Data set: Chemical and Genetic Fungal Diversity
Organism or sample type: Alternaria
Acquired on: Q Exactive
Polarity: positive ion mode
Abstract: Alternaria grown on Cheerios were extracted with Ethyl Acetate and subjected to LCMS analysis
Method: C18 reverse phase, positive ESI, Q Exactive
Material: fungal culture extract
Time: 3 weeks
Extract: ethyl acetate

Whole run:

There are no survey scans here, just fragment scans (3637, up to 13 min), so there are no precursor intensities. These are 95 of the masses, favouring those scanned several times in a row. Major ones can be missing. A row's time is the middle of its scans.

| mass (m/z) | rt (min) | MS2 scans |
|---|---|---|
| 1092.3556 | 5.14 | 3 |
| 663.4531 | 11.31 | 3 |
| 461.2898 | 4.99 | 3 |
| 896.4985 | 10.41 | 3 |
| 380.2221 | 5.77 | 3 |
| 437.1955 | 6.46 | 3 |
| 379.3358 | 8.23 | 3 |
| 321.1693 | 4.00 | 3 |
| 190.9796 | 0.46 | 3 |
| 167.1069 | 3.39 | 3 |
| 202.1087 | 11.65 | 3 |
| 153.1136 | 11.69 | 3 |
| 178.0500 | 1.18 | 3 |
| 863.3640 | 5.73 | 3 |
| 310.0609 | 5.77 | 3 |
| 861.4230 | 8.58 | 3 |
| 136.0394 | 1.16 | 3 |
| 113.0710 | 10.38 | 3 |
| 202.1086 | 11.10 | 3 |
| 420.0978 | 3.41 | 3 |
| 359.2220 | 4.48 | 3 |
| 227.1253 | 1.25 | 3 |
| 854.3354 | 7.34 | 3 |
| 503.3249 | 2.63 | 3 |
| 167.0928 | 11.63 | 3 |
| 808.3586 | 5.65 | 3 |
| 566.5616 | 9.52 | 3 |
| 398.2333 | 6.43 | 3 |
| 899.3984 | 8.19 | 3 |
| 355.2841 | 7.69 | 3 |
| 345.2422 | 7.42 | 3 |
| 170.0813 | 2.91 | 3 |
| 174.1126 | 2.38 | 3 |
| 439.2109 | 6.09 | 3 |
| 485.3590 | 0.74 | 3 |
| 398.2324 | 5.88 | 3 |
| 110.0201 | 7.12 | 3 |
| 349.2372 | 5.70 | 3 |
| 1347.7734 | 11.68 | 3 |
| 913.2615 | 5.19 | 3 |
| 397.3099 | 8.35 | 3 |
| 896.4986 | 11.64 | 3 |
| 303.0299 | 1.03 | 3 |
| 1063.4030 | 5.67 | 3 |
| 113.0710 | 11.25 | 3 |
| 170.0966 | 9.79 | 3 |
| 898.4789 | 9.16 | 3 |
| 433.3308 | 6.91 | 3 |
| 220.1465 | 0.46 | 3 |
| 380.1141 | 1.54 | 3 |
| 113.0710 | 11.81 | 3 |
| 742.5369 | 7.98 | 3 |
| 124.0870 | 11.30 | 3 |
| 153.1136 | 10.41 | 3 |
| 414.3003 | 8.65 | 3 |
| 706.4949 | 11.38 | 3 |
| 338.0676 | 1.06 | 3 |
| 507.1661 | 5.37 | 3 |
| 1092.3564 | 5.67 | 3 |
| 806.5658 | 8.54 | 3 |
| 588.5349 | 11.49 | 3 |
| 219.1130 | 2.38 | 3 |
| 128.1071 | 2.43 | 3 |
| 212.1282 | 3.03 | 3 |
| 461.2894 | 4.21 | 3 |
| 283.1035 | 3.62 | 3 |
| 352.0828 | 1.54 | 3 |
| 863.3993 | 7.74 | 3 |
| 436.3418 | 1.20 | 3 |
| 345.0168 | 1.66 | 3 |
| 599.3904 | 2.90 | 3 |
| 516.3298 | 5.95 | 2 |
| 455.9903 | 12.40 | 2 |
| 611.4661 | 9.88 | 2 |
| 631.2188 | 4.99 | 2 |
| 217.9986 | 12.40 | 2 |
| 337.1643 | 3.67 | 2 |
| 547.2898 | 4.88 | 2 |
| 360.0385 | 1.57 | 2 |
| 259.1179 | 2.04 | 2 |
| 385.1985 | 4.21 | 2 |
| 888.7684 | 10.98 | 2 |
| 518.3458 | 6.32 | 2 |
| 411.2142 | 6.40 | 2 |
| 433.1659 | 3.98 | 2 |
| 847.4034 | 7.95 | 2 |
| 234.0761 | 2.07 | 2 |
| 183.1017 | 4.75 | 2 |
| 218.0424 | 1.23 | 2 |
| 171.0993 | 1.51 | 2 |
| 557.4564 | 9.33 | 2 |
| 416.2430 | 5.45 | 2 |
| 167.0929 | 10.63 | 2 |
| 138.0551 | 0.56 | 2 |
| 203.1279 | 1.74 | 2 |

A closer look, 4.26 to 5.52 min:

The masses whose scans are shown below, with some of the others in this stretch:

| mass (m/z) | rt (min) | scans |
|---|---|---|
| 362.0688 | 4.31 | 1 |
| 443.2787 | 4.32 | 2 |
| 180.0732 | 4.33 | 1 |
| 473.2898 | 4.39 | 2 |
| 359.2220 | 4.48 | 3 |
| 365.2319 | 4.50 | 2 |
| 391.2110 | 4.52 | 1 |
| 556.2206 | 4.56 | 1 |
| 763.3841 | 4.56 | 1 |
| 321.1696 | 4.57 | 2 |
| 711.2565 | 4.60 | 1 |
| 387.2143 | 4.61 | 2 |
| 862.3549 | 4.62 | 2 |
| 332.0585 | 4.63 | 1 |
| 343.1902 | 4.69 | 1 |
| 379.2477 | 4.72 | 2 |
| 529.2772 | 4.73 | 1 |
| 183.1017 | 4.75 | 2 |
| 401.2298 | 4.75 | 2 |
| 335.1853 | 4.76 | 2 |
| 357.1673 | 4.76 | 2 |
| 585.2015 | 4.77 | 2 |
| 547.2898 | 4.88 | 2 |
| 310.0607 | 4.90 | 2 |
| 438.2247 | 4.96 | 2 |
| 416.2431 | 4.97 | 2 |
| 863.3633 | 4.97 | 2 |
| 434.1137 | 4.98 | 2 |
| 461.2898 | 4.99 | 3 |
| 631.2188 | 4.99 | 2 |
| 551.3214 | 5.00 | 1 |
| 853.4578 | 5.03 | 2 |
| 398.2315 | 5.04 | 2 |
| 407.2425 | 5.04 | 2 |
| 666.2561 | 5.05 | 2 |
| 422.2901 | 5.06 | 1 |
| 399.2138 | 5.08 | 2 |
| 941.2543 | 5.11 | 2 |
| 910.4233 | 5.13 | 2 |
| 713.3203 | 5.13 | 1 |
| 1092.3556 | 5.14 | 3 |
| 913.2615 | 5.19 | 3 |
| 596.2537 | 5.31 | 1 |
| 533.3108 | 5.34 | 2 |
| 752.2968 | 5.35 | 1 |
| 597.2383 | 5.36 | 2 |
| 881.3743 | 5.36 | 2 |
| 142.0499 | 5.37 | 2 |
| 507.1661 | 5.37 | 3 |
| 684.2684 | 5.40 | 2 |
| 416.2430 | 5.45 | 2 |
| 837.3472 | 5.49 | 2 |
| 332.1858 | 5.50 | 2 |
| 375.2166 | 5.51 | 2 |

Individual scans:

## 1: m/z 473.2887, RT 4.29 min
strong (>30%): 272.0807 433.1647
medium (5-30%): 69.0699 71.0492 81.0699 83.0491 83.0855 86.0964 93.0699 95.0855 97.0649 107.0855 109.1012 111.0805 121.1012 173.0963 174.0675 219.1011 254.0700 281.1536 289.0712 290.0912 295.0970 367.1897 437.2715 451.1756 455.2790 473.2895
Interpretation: Mass differences fit H2O to 455.2790. Low-mass fragments fit 121.1012 C9H13+, 111.0805 C7H11O+, 109.1012 C8H13+, 107.0855 C8H11+, 97.0649 C6H9O+, 95.0855 C7H11+, 93.0699 C7H9+, 86.0964 C5H12N+, 83.0855 C6H11+, 83.0491 C5H7O+, 81.0699 C6H9+, 71.0492 C4H7O+, 69.0699 C5H9+.

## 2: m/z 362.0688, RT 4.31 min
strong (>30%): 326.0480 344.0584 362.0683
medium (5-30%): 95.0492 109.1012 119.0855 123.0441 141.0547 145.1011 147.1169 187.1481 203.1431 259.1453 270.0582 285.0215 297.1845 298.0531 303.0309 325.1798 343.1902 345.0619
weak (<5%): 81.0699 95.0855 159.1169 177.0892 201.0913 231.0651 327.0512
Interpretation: C17H16NO6S+; most likely C17H15NO6S as [M+H]+. No structure assigned. A better scan would help confirm this. (p = 0.79).
Annotated peaks:
m/z 81.0699 C6H9+
m/z 95.0492 C6H7O+
m/z 95.0855 C7H11+
m/z 119.0855 C9H11+
m/z 123.0441 C7H7O2+
m/z 141.0547 C7H9O3+
m/z 145.1011 C11H13+
m/z 201.0913 C13H13O2+
m/z 231.0651 C13H11O4+
m/z 270.0582 C15H12NO2S+ loss of C2H4O4
m/z 285.0215 C15H9O4S+ loss of C2H7NO2
m/z 298.0531 C16H12NO3S+ loss of CH2O2 + H2O
m/z 326.0480 C17H12NO4S+ loss of 2 H2O
m/z 344.0584 C17H14NO5S+ loss of H2O
m/z 362.0683 C17H16NO6S+ precursor

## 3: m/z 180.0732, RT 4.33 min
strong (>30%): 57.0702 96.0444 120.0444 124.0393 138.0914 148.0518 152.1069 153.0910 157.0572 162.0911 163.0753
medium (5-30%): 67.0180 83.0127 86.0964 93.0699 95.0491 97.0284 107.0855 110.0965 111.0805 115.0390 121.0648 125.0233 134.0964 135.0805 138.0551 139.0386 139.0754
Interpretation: Low-mass fragments fit 134.0964 C9H12N+, 107.0855 C8H11+, 97.0284 C5H5O2+, 96.0444 C5H6NO+, 83.0127 C4H3O2+, 67.0180 C4H3O+, 57.0702 C4H9+.

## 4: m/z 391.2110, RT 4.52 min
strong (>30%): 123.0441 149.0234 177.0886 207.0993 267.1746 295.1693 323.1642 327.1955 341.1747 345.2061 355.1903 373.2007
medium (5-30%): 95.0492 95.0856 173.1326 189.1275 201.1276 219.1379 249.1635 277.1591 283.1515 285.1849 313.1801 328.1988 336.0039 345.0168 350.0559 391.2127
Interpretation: The ion is C22H31O6+. (p = 1.00).
Annotated peaks:
m/z 95.0492 C6H7O+
m/z 95.0856 C7H11+
m/z 123.0441 C7H7O2+
m/z 149.0234 C8H5O3+
m/z 173.1326 C13H17+
m/z 189.1275 C13H17O+
m/z 201.1276 C14H17O+
m/z 219.1379 C14H19O2+
m/z 249.1635 C19H21+
m/z 267.1746 C19H23O+
m/z 277.1591 C20H21O+
m/z 285.1849 C19H25O2+
m/z 295.1693 C20H23O2+
m/z 313.1801 C20H25O3+ loss of C2H6O3
m/z 323.1642 C21H23O3+
m/z 327.1955 C21H27O3+ loss of CH2O2 + H2O
m/z 341.1747 C21H25O4+
m/z 345.2061 C21H29O4+ loss of CH2O2
m/z 355.1903 C22H27O4+ loss of 2 H2O
m/z 373.2007 C22H29O5+ loss of H2O
m/z 391.2127 C22H31O6+ precursor

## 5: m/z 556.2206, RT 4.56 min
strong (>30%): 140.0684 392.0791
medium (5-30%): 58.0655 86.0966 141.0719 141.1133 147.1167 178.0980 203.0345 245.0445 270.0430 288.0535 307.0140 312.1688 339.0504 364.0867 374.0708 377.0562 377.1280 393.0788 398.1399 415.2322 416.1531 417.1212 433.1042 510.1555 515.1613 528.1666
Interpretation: Low-mass fragments fit 147.1167 C11H15+, 141.1133 C6H13N4+, 86.0966 C5H12N+, 58.0655 C3H8N+.

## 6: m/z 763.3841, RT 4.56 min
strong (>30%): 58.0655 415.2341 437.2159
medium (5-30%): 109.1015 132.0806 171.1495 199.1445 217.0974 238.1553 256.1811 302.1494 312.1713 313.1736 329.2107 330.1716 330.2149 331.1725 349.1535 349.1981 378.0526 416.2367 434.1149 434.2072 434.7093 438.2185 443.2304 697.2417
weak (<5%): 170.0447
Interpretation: Low-mass fragments fit 171.1495 C9H19N2O+, 132.0806 C9H10N+, 109.1015 C8H13+, 58.0655 C3H8N+.

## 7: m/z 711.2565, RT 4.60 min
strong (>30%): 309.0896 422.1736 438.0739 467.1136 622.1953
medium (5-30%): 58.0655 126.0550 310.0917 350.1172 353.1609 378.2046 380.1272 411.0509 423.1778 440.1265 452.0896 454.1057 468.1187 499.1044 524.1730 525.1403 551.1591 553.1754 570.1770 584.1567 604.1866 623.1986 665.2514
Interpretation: C27H43N4O18+ fits the precursor's mass; [M+H]+ of C27H42N4O18. Structure not assigned.
Annotated peaks:
m/z 58.0655 C3H8N+
m/z 126.0550 C6H8NO2+
m/z 309.0896 C5H17N4O11+
m/z 350.1172 C24H16NO2+
m/z 411.0509 C12H15N2O14+
m/z 438.0739 C11H20NO17+
m/z 440.1265 C12H26NO16+
m/z 452.0896 C12H22NO17+
m/z 454.1057 C12H24NO17+
m/z 467.1136 C16H23N2O14+
m/z 499.1044 C16H23N2O16+
m/z 524.1730 C19H30N3O14+
m/z 525.1403 C15H29N2O18+
m/z 553.1754 C22H33O16+
m/z 570.1770 C20H32N3O16+
m/z 584.1567 C20H30N3O17+
m/z 604.1866 C25H34NO16+
m/z 622.1953 C23H34N4O16+•
m/z 665.2514 C26H41N4O16+ loss of CH2O2

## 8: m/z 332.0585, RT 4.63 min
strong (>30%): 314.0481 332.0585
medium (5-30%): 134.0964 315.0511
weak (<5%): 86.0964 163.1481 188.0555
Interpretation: Formula C16H13NO5S ([M+H]+), rings plus double bonds: 11. No structure assigned.
Annotated peaks:
m/z 314.0481 C16H12NO4S+ loss of H2O
m/z 332.0585 C16H14NO5S+ precursor

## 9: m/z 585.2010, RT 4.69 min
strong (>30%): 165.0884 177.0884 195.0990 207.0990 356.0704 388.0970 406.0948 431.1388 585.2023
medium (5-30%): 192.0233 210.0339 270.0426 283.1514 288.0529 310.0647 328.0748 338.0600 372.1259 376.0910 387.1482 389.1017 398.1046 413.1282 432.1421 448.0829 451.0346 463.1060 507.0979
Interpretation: Formula only (level 4): C26H26F2N8O6, [M+H]+.
Annotated peaks:
m/z 165.0884 C6H9N6+
m/z 177.0884 C7H9N6+
m/z 338.0600 C15H6F2N7O+
m/z 448.0829 C17H12F2N7O6+
m/z 463.1060 C23H16FN4O6+
m/z 585.2023 C26H27F2N8O6+ precursor

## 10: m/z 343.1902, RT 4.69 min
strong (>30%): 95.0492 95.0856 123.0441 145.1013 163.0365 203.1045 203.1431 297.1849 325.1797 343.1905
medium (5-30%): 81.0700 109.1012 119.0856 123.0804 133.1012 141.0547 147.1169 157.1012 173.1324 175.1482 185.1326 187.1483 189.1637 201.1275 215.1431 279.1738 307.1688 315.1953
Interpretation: The ion is C21H27O4+. (p = 1.00). Likely class: Prenol lipids.
Annotated peaks:
m/z 81.0700 C6H9+
m/z 95.0492 C6H7O+
m/z 95.0856 C7H11+
m/z 109.1012 C8H13+
m/z 119.0856 C9H11+
m/z 123.0441 C7H7O2+
m/z 123.0804 C8H11O+
m/z 133.1012 C10H13+
m/z 141.0547 C7H9O3+
m/z 145.1013 C11H13+
m/z 147.1169 C11H15+
m/z 157.1012 C12H13+
m/z 173.1324 C13H17+
m/z 175.1482 C13H19+
m/z 185.1326 C14H17+
m/z 187.1483 C14H19+
m/z 189.1637 C14H21+
m/z 201.1275 C14H17O+
m/z 203.1431 C14H19O+
m/z 215.1431 C15H19O+
m/z 279.1738 C20H23O+ loss of CH2O2 + H2O
m/z 297.1849 C20H25O2+ loss of CH2O2
m/z 307.1688 C21H23O2+ loss of 2 H2O
m/z 315.1953 C20H27O3+ loss of CO
m/z 325.1797 C21H25O3+ loss of H2O
m/z 343.1905 C21H27O4+ precursor

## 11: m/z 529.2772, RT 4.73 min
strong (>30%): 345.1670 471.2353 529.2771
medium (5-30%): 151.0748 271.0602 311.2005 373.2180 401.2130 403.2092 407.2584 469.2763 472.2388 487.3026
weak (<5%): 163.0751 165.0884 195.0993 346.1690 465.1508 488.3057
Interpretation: C28H42NaO8+; most likely C28H42O8 as [M+Na]+. No structure assigned. (p = 0.99).
Annotated peaks:
m/z 151.0748 C9H11O2+
m/z 163.0751 C10H11O2+
m/z 165.0884 C8H14NaO2+
m/z 195.0993 C9H16NaO3+
m/z 271.0602 C15H11O5+
m/z 311.2005 C21H27O2+
m/z 345.1670 C18H26NaO5+
m/z 403.2092 C21H32NaO6+
m/z 407.2584 C27H35O3+
m/z 471.2353 C25H36NaO7+ loss of C3H6O
m/z 529.2771 C28H42NaO8+ precursor

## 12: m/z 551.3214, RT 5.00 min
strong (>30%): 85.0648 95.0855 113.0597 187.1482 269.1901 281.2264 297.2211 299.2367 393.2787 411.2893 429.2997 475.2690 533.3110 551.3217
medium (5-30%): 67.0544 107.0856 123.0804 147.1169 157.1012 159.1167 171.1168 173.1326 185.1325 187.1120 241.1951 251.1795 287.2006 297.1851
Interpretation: The ion is C30H47O9+. (p = 0.93).
Annotated peaks:
m/z 67.0544 C5H7+
m/z 85.0648 C5H9O+
m/z 95.0855 C7H11+
m/z 107.0856 C8H11+
m/z 113.0597 C6H9O2+
m/z 123.0804 C8H11O+
m/z 147.1169 C11H15+
m/z 157.1012 C12H13+
m/z 159.1167 C12H15+
m/z 171.1168 C13H15+
m/z 173.1326 C13H17+
m/z 185.1325 C14H17+
m/z 187.1120 C13H15O+
m/z 187.1482 C14H19+
m/z 241.1951 C18H25+
m/z 251.1795 C19H23+
m/z 269.1901 C19H25O+
m/z 281.2264 C21H29+
m/z 287.2006 C19H27O2+
m/z 297.1851 C20H25O2+
m/z 297.2211 C21H29O+
m/z 299.2367 C21H31O+
m/z 393.2787 C27H37O2+
m/z 411.2893 C27H39O3+
m/z 429.2997 C27H41O4+
m/z 475.2690 C27H39O7+ loss of C3H8O2
m/z 533.3110 C30H45O8+ loss of H2O
m/z 551.3217 C30H47O9+ precursor

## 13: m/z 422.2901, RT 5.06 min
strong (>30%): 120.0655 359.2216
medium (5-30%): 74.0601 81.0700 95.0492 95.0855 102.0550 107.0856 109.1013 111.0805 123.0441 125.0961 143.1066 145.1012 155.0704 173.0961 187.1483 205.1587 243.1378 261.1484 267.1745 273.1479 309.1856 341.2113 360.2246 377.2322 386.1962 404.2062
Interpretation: The ion is C24H40NO5+. (p = 0.96).
Annotated peaks:
m/z 81.0700 C6H9+
m/z 95.0492 C6H7O+
m/z 95.0855 C7H11+
m/z 107.0856 C8H11+
m/z 109.1013 C8H13+
m/z 111.0805 C7H11O+
m/z 123.0441 C7H7O2+
m/z 125.0961 C8H13O+
m/z 143.1066 C8H15O2+
m/z 145.1012 C11H13+
m/z 155.0704 C8H11O3+
m/z 173.0961 C12H13O+
m/z 187.1483 C14H19+
m/z 205.1587 C14H21O+
m/z 261.1484 C16H21O3+
m/z 309.1856 C21H25O2+
m/z 341.2113 C22H29O3+
m/z 359.2216 C22H31O4+
m/z 377.2322 C22H33O5+ loss of C2H7N

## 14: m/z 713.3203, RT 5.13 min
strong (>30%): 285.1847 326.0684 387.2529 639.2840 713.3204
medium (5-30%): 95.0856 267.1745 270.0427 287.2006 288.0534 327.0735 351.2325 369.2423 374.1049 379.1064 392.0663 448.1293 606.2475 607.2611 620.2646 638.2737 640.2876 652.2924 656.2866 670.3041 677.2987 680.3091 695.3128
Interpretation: Formula only (level 4): C37H41FN8O6, [M+H]+.
Annotated peaks:
m/z 95.0856 C7H11+
m/z 267.1745 C19H23O+
m/z 285.1847 C19H25O2+
m/z 287.2006 C19H27O2+
m/z 288.0534 C12H7FN5O3+
m/z 607.2611 C35H34FN5O4+•
m/z 638.2737 C34H36N7O6+ loss of C3H6FN
m/z 677.2987 C37H38FN8O4+ loss of 2 H2O
m/z 680.3091 C36H40N8O6+•
m/z 695.3128 C37H40FN8O5+ loss of H2O
m/z 713.3204 C37H42FN8O6+ precursor

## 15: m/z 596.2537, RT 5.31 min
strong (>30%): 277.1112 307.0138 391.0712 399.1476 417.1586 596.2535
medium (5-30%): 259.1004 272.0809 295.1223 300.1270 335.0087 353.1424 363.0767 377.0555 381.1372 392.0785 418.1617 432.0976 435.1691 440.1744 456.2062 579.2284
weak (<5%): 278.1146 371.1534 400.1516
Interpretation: Mass differences fit NH3 to 579.2284.

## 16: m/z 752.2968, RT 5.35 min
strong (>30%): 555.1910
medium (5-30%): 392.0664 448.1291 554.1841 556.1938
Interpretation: Formula candidates: C32H50NO19+ 0.66. Top candidate: [M+NH4]+ of C32H46O19. Under C32H50NO19+: assigned ions: 555.1910 C22H35O16+, 448.1291 C14H26NO15+, 392.0664 C10H18NO15+.

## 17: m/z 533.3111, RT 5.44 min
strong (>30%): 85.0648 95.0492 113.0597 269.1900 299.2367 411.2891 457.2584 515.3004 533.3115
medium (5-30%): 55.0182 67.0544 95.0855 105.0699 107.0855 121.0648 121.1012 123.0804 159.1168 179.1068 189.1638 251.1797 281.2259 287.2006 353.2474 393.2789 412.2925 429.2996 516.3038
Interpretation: The ion is C30H45O8+. (p = 0.99).
Annotated peaks:
m/z 55.0182 C3H3O+
m/z 67.0544 C5H7+
m/z 85.0648 C5H9O+
m/z 95.0492 C6H7O+
m/z 95.0855 C7H11+
m/z 105.0699 C8H9+
m/z 107.0855 C8H11+
m/z 113.0597 C6H9O2+
m/z 121.0648 C8H9O+
m/z 121.1012 C9H13+
m/z 123.0804 C8H11O+
m/z 159.1168 C12H15+
m/z 179.1068 C11H15O2+
m/z 189.1638 C14H21+
m/z 251.1797 C19H23+
m/z 269.1900 C19H25O+
m/z 281.2259 C21H29+
m/z 287.2006 C19H27O2+
m/z 299.2367 C21H31O+
m/z 353.2474 C24H33O2+
m/z 393.2789 C27H37O2+
m/z 411.2891 C27H39O3+
m/z 429.2996 C27H41O4+
m/z 457.2584 C27H37O6+ loss of C3H8O2
m/z 515.3004 C30H43O7+ loss of H2O
m/z 533.3115 C30H45O8+ precursor

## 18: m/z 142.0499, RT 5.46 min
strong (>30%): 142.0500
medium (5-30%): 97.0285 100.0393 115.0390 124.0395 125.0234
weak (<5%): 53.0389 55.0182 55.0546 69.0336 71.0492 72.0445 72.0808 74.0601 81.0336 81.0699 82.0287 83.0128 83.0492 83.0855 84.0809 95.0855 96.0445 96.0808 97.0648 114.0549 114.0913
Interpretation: C6H8NO3+; most likely C6H7NO3 as [M+H]+. No structure assigned. (p = 0.85).
Chance of each structure for C6H7NO3 [M+H]+:
azepane-2,4,5-trione, O=C1CC(=O)C(=O)CCN1: 0.06
4-acetyl-3-hydroxy-1,2-dihydropyrrol-5-one, CC(=O)C1=C(O)CNC1=O: 0.04
4-hydroxy-6-oxo-2,3-dihydro-1H-pyridine-5-carbaldehyde, O=CC1=C(O)CCNC1=O: 0.03
3-acetyl-4-hydroxy-1,2-dihydropyrrol-5-one, CC(=O)C1=C(O)C(=O)NC1: 0.03
something else: 0.84
Annotated peaks:
m/z 53.0389 C4H5+ loss of C2H3NO3
m/z 55.0182 C3H3O+ loss of C3H5NO2
m/z 55.0546 C4H7+ loss of C2HNO3
m/z 69.0336 C4H5O+ loss of C2H3NO2
m/z 71.0492 C4H7O+ loss of C2HNO2
m/z 72.0445 C3H6NO+ loss of C3H2O2
m/z 81.0336 C5H5O+ loss of CH3NO2
m/z 82.0287 C4H4NO+ loss of C2H4O2
m/z 83.0128 C4H3O2+ loss of C2H5NO
m/z 83.0492 C5H7O+ loss of CHNO2
m/z 96.0445 C5H6NO+ loss of CH2O2
m/z 97.0285 C5H5O2+ loss of CH3NO
m/z 100.0393 C4H6NO2+ loss of C2H2O
m/z 114.0549 C5H8NO2+ loss of CO
m/z 115.0390 C5H7O3+ loss of HCN
m/z 124.0395 C6H6NO2+ loss of H2O
m/z 125.0234 C6H5O3+ loss of NH3
m/z 142.0500 C6H8NO3+ precursor

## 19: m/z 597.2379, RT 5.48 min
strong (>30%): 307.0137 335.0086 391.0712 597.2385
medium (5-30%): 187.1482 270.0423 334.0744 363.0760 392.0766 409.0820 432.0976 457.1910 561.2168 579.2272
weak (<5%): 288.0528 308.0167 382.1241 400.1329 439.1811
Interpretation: Mass differences fit H2O to 579.2272, 2 H2O to 561.2168. Formula candidates: C30H37N4O7S+ 0.22.

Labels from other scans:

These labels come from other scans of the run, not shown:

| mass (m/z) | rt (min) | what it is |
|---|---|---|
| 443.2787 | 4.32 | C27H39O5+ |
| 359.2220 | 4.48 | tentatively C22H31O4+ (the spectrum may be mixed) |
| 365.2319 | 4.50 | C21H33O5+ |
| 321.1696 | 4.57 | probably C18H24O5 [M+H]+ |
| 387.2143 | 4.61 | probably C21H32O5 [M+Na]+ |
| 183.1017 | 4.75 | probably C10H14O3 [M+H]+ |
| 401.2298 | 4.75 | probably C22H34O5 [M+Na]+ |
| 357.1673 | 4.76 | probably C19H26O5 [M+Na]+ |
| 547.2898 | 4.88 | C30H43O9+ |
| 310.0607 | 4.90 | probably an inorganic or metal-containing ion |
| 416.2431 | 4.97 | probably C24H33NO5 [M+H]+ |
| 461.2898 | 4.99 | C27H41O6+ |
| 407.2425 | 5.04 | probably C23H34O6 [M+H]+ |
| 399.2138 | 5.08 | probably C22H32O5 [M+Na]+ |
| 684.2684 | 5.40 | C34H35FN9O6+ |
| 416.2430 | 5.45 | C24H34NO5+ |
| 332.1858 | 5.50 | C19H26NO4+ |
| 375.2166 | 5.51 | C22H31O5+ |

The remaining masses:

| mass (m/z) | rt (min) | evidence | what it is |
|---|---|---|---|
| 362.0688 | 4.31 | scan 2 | probably C17H15NO6S [M+H]+ |
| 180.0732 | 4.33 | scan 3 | unknown |
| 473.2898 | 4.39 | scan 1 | unknown |
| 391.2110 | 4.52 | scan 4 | C22H31O6+ |
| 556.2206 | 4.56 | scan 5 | unknown |
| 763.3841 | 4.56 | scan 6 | unknown |
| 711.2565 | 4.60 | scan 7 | probably C27H42N4O18 [M+H]+ |
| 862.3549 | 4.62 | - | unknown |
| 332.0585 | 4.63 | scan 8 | probably C16H13NO5S [M+H]+ |
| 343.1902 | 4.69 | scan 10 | C21H27O4+ |
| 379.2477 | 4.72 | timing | probably [M+H]+ of the molecule that gives 401.2298 (C22H34O5) |
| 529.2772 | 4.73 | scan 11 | probably C28H42O8 [M+Na]+ |
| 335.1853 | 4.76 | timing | probably [M+H]+ of the molecule that gives 357.1673 (C19H26O5) |
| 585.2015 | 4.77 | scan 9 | probably C26H26F2N8O6 [M+H]+ |
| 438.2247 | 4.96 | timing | probably [M+Na]+ of the molecule that gives 416.2431 (C24H33NO5) |
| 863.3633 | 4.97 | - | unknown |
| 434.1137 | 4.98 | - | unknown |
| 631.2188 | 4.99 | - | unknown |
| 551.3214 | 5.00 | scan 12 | C30H47O9+ |
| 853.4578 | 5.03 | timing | probably [2M+Na]+ of the molecule that gives 416.2431 (C24H33NO5) |
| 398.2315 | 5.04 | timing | probably [M+H-H2O]+ of the molecule that gives 416.2431 (C24H33NO5) |
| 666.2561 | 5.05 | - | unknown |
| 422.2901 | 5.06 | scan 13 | C24H40NO5+ |
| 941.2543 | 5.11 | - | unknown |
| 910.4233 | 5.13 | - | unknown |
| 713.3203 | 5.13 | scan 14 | probably C37H41FN8O6 [M+H]+ |
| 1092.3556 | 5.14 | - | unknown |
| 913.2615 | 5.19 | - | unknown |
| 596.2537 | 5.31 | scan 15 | unknown |
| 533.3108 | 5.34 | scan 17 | C30H45O8+ |
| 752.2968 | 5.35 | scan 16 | unknown |
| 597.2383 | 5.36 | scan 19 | unknown |
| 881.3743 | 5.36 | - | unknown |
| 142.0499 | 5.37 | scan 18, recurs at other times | probably C6H7NO3 [M+H]+ (perhaps background, or a peak's tail) |
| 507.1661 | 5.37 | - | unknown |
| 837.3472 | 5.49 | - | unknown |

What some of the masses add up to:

- At 4.75 min, 2 masses probably come from one molecule, C22H34O5: 401.2298 [M+Na]+ and 379.2477 [M+H]+.
- At 4.76 min, 2 masses probably come from one molecule, C19H26O5: 357.1673 [M+Na]+ and 335.1853 [M+H]+.
- At 4.97 min, 4 masses probably come from one molecule, C24H33NO5: 416.2431 [M+H]+, 438.2247 [M+Na]+, 398.2315 [M+H-H2O]+ and 853.4578 [2M+Na]+.